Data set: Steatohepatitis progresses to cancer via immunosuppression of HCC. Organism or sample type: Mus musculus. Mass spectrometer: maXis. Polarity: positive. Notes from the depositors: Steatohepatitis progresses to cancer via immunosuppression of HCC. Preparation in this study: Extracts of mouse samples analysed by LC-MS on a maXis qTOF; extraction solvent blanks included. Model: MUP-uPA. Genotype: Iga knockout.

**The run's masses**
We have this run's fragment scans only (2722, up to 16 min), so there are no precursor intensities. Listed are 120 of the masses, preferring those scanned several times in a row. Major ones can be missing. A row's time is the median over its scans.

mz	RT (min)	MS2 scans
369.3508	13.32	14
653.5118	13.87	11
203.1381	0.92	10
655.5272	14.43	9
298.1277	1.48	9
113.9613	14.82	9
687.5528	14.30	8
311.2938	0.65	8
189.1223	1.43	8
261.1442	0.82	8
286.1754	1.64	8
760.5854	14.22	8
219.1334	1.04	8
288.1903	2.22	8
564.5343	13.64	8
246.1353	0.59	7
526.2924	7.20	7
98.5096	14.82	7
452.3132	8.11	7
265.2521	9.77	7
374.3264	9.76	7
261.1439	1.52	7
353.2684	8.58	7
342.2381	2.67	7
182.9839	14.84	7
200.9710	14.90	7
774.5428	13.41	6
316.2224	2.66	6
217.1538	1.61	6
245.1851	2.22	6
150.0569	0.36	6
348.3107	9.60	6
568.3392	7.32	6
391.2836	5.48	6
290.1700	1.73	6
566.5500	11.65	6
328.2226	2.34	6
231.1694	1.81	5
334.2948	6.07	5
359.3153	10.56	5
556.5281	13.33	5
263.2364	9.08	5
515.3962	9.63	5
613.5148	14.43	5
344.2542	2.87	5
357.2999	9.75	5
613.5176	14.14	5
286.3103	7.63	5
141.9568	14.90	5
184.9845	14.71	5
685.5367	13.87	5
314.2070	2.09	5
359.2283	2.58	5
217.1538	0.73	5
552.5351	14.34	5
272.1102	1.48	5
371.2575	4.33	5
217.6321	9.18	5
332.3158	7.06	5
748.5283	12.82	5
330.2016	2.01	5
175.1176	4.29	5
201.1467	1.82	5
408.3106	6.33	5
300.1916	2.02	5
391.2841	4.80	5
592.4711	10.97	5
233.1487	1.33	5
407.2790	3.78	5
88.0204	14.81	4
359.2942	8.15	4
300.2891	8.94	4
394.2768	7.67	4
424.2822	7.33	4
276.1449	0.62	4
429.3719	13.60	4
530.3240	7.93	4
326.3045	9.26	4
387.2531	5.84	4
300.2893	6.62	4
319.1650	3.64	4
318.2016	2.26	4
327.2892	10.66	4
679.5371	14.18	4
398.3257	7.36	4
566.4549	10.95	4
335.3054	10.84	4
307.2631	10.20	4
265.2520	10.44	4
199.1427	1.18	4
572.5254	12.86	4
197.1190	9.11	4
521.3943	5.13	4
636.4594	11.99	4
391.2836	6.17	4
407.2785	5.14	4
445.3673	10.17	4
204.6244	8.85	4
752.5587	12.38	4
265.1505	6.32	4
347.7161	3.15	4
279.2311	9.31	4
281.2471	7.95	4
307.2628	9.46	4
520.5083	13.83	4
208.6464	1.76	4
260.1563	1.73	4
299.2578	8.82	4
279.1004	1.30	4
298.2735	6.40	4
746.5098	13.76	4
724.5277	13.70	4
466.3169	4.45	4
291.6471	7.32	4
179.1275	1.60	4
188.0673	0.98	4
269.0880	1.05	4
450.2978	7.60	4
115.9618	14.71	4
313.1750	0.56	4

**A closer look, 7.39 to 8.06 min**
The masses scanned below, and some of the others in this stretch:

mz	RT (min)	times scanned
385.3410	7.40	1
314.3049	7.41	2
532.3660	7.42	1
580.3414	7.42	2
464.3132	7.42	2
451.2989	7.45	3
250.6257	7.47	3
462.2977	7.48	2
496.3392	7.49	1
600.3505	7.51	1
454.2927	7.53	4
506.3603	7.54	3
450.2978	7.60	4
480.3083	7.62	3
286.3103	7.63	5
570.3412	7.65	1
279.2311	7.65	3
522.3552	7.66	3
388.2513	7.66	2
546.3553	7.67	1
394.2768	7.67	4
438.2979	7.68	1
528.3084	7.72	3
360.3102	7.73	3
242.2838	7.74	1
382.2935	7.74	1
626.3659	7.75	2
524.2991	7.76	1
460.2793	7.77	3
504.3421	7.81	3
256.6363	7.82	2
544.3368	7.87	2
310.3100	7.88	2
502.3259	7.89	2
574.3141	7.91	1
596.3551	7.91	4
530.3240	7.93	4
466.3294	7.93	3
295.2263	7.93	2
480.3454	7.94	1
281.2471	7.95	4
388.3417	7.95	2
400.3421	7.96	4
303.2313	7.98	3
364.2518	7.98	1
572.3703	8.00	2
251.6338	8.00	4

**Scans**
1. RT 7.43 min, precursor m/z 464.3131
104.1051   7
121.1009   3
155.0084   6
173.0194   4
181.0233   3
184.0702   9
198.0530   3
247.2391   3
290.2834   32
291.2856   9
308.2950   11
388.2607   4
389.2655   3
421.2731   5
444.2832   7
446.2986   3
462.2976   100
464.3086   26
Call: The ion is C23H47NO6P+.

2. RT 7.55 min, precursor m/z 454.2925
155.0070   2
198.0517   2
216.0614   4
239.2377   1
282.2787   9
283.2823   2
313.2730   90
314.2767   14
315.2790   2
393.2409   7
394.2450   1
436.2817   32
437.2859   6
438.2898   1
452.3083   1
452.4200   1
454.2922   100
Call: Level 3: LPE 16:0 | C21H44NO7P | [M+H]+.
Fragment ions:
  454.2922 C21H45NO7P+ (precursor)
  436.2817 C21H43NO6P+ loss of H2O
  393.2409 C19H38O6P+ loss of C2H7NO
  313.2730 C19H37O3+
  282.2787 C18H36NO+
  216.0614 C5H15NO6P+

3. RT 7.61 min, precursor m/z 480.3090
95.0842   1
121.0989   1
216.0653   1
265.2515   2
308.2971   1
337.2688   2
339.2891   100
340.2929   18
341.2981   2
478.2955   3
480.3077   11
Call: LPE 18:1, C23H46NO7P, [M+H]+; lysophosphatidylethanolamine by its class-specific fragments. The chain is known only by its carbons and double bonds.
Fragment ions:
  480.3077 C23H47NO7P+ (precursor)
  339.2891 C21H39O3+

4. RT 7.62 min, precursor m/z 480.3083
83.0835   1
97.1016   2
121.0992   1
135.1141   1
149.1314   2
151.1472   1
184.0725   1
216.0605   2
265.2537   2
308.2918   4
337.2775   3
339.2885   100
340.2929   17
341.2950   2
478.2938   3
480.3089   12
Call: [M+H]+ of LPE 18:1, C23H46NO7P (rule-based lipid annotation). The chain is known only by its carbons and double bonds.
Fragment ions:
  480.3089 C23H47NO7P+ (precursor)
  339.2885 C21H39O3+
  308.2918 C20H38NO+

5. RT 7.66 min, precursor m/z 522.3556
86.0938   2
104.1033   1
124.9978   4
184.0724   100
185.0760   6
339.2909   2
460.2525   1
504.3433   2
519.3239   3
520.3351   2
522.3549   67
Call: The ion is C26H53NO7P+. (p = 1.00).
Fragment ions:
  522.3549 C26H53NO7P+ (precursor)
  184.0724 C5H15NO4P+

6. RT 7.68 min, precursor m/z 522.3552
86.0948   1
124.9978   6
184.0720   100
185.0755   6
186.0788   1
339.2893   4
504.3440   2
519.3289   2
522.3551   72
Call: The ion is C26H53NO7P+. (p = 1.00).
Fragment ions:
  522.3551 C26H53NO7P+ (precursor)
  339.2893 C21H39O3+
  184.0720 C5H15NO4P+

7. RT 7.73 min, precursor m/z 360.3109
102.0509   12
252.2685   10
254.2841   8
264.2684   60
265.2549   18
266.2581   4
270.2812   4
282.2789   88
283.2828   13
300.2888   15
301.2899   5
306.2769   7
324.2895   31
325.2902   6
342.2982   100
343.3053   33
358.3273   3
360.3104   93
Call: Level 3: C20H41NO4 | [M+H]+ | Cer 20:0;O3 or isomer.
Fragment ions:
  360.3104 C20H42NO4+ (precursor)
  342.2982 C20H40NO3+ loss of H2O
  324.2895 C20H38NO2+ loss of 2 H2O
  306.2769 C20H36NO+ loss of 3 H2O
  300.2888 C18H38NO2+ loss of C2H4O2
  282.2789 C18H36NO+ loss of C2H6O3
  264.2684 C18H34N+
  254.2841 C17H36N+
  252.2685 C17H34N+

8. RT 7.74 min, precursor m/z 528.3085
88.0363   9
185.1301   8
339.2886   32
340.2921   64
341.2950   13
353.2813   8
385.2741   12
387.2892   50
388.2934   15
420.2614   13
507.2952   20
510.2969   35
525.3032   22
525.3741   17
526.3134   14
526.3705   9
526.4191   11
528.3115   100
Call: [M+H]+ of LPE 22:5, C27H46NO7P (rule-based lipid annotation).
Fragment ions:
  528.3115 C27H47NO7P+ (precursor)
  510.2969 C27H45NO6P+ loss of H2O
  387.2892 C25H39O3+
  385.2741 C25H37O3+
  339.2886 C21H39O3+

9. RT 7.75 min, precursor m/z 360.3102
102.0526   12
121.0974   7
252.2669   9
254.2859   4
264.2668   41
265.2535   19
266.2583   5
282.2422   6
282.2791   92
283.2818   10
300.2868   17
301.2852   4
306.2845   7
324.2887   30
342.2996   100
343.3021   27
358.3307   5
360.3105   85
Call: C20H41NO4, [M+H]+: Cer 20:0;O3 or an isomer (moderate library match).
Fragment ions:
  360.3105 C20H42NO4+ (precursor)
  342.2996 C20H40NO3+ loss of H2O
  324.2887 C20H38NO2+ loss of 2 H2O
  300.2868 C18H38NO2+ loss of C2H4O2
  282.2791 C18H36NO+ loss of C2H6O3
  264.2668 C18H34N+
  252.2669 C17H34N+

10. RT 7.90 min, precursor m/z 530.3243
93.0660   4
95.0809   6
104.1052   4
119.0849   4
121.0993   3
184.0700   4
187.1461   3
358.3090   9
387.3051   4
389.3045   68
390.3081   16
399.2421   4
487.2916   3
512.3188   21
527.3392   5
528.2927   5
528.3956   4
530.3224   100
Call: The ion is C27H49NO7P+. (p = 0.99).
Fragment ions:
  530.3224 C27H49NO7P+ (precursor)
  389.3045 C25H41O3+
  358.3090 C24H40NO+
  119.0849 C9H11+

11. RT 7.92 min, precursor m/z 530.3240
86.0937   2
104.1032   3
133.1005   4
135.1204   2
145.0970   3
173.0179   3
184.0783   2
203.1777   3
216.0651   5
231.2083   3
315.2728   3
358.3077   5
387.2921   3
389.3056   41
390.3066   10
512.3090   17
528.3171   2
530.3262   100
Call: Precursor loses C2H8NO4P to 389.3056. Fragments with one fitting formula: 133.1005 C10H13+. No formula scored well. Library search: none.

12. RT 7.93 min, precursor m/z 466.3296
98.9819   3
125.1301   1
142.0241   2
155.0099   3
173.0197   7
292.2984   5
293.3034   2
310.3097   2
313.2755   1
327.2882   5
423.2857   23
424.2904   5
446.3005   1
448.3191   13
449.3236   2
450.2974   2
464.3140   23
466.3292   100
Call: Probably LPE O-18:1, C23H48NO6P, as [M+H]+. (p = 0.77).
Fragment ions:
  466.3292 C23H49NO6P+ (precursor)
  450.2974 C22H45NO6P+ loss of CH4
  448.3191 C23H47NO5P+ loss of H2O
  423.2857 C21H44O6P+ loss of C2H5N
  327.2882 C20H39O3+
  310.3097 C20H40NO+
  292.2984 C20H38N+
  173.0197 C3H10O6P+
  155.0099 C3H8O5P+

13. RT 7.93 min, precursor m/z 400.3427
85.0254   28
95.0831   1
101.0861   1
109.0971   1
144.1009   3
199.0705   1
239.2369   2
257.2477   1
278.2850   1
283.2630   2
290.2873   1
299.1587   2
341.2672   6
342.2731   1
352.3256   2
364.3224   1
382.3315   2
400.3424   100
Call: The ion is C23H46NO4+. This scan alone may not settle the call.

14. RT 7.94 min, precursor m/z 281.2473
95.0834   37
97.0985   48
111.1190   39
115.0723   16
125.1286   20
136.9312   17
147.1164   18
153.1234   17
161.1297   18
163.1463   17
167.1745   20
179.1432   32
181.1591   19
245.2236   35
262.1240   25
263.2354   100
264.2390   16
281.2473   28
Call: The ion is C18H33O2+. Some main peaks are unassigned, so the spectrum may be mixed.

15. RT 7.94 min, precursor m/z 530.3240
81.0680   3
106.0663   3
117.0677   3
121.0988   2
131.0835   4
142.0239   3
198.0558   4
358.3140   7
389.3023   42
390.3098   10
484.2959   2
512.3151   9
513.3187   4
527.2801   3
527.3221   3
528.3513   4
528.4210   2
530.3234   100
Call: lysophosphatidylethanolamine; LPE 22:4; C27H48NO7P; [M+H]+.
Fragment ions:
  530.3234 C27H49NO7P+ (precursor)
  390.3098 C21H45NO3P+
  389.3023 C25H41O3+

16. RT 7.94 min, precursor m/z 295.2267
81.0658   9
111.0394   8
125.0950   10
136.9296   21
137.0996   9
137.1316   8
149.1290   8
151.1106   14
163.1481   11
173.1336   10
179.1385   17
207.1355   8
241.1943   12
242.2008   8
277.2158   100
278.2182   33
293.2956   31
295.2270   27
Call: The ion is C18H31O3+. (p = 0.99).
Fragment ions:
  295.2270 C18H31O3+ (precursor)
  277.2158 C18H29O2+ loss of H2O
  241.1943 C18H25+ loss of 3 H2O
  163.1481 C12H19+
  151.1106 C10H15O+
  137.1316 C10H17+
  125.0950 C8H13O+

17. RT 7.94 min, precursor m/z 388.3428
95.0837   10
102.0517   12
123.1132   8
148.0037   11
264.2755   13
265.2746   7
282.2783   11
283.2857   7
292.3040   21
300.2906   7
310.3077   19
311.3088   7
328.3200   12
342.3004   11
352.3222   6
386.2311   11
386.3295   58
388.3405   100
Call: Ion formula probably C22H46NO4+. This scan alone may not settle the call.

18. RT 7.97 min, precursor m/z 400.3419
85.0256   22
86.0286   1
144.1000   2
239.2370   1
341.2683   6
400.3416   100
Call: The ion is C23H46NO4+. This scan alone may not settle the call.

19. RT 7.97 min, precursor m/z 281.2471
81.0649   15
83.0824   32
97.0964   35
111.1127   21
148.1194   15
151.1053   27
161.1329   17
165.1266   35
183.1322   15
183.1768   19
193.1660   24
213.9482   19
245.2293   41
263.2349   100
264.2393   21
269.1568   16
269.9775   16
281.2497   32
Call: A weak lead: FA 18:2, C18H32O2, [M+H]+. Some main peaks are unassigned, so the spectrum may be mixed.

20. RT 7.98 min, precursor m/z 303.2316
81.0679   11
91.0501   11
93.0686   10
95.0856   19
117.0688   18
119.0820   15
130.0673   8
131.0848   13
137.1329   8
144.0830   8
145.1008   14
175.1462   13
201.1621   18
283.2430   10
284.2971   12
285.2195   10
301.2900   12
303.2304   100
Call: Comes out with scan 19, and the two masses fit one molecule, C18H32O2, as [M+H]+ there and [M+Na]+ here. From this scan alone: The ion is C20H31O2+.

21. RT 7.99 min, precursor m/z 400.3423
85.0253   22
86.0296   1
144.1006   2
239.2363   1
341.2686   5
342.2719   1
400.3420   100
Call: The ion is C23H46NO4+. This scan alone may not settle the call.

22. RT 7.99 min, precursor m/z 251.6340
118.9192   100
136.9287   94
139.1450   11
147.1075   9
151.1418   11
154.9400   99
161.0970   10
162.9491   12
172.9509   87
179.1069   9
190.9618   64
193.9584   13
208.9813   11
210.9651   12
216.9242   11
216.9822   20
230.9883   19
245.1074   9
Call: Likely inorganic or metal-containing ion. (p = 0.80)

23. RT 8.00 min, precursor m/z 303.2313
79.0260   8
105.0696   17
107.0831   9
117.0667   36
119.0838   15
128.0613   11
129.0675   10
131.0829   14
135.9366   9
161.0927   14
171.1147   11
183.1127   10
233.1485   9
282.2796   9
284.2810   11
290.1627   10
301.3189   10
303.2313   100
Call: Comes out with scan 19, and together they fit one molecule, C18H32O2, as [M+H]+ there and [M+Na]+ here. Without that clue: Ion formula probably C20H31O2+.

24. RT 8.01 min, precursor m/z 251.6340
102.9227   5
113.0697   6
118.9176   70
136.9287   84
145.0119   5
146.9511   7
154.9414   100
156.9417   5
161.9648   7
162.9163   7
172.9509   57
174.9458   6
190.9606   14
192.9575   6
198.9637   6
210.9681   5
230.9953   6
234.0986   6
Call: Likely inorganic or metal-containing ion. (p = 0.80)

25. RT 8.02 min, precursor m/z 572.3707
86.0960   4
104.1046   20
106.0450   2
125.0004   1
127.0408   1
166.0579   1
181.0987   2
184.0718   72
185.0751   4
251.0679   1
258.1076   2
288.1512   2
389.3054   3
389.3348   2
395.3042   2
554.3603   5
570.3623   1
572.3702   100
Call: Tentative: LPC 22:4 (C30H54NO7P, [M+H]+). Double-bond position and branching are not determined.
Fragment ions:
  572.3702 C30H55NO7P+ (precursor)
  554.3603 C30H53NO6P+ loss of H2O
  389.3054 C25H41O3+
  258.1076 C8H21NO6P+
  184.0718 C5H15NO4P+

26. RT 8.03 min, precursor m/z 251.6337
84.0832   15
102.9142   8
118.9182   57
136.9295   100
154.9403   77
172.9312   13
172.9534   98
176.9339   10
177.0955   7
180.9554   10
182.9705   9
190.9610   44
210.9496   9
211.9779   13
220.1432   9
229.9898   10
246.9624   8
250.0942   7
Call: Likely inorganic or metal-containing ion. (p = 0.80)

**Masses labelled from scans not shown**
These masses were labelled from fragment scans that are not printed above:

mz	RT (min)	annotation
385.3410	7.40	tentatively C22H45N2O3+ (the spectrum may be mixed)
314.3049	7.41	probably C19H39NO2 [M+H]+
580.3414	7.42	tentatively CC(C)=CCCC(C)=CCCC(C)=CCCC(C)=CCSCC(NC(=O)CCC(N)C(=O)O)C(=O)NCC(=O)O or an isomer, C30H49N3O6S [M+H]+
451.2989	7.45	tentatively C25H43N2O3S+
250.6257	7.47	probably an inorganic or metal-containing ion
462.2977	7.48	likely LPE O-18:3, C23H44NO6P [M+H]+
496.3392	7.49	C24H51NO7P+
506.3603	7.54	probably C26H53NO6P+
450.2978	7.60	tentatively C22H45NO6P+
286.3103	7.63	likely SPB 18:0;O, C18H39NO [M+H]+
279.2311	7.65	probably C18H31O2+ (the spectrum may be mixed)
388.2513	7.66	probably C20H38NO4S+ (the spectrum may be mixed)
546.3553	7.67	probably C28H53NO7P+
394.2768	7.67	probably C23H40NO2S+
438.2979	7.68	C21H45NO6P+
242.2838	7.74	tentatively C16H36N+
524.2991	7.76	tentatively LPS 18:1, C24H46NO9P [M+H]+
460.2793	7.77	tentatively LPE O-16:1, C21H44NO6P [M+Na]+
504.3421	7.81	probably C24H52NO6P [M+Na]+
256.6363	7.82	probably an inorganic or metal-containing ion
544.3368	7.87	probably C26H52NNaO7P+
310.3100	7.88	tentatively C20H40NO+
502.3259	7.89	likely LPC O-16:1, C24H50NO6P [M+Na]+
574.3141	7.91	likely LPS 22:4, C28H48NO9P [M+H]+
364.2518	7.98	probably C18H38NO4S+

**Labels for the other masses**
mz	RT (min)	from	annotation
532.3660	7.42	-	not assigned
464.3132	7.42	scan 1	probably C23H47NO6P+
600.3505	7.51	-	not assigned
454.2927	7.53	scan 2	LPE 16:0, C21H44NO7P [M+H]+
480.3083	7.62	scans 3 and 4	LPE 18:1, C23H46NO7P [M+H]+
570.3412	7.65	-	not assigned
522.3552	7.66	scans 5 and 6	C26H53NO7P+
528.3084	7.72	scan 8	LPE 22:5, C27H46NO7P [M+H]+
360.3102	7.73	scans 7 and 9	tentatively Cer 20:0;O3 or an isomer, C20H41NO4 [M+H]+
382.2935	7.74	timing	probably [M+Na]+ of the molecule that gives 360.3102 (tentatively Cer 20:0;O3 or an isomer)
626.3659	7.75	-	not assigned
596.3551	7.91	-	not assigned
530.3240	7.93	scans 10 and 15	LPE 22:4, C27H48NO7P [M+H]+
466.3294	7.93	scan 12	likely LPE O-18:1, C23H48NO6P [M+H]+
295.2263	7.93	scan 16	C18H31O3+
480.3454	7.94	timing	probably [M+H]+ of the molecule that gives 502.3259 (likely LPC O-16:1)
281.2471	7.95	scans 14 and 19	tentatively FA 18:2, C18H32O2 [M+H]+ (the spectrum may be mixed)
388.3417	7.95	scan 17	tentatively C22H46NO4+
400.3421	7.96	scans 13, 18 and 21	probably C23H46NO4+
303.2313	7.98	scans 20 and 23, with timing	probably C20H31O2+, though it may just be [M+Na]+ of the molecule that gives 281.2471 (tentatively FA 18:2)
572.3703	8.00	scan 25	tentatively LPC 22:4 or an isomer, C30H54NO7P [M+H]+
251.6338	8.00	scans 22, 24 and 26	probably an inorganic or metal-containing ion

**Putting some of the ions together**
- At 7.73 min, 2 masses probably come from one molecule, tentatively Cer 20:0;O3 or an isomer (C20H41NO4): 360.3102 [M+H]+ and 382.2935 [M+Na]+.
- At 7.89 min, 2 masses probably come from one molecule, likely LPC O-16:1 (C24H50NO6P): 502.3259 [M+Na]+ and 480.3454 [M+H]+.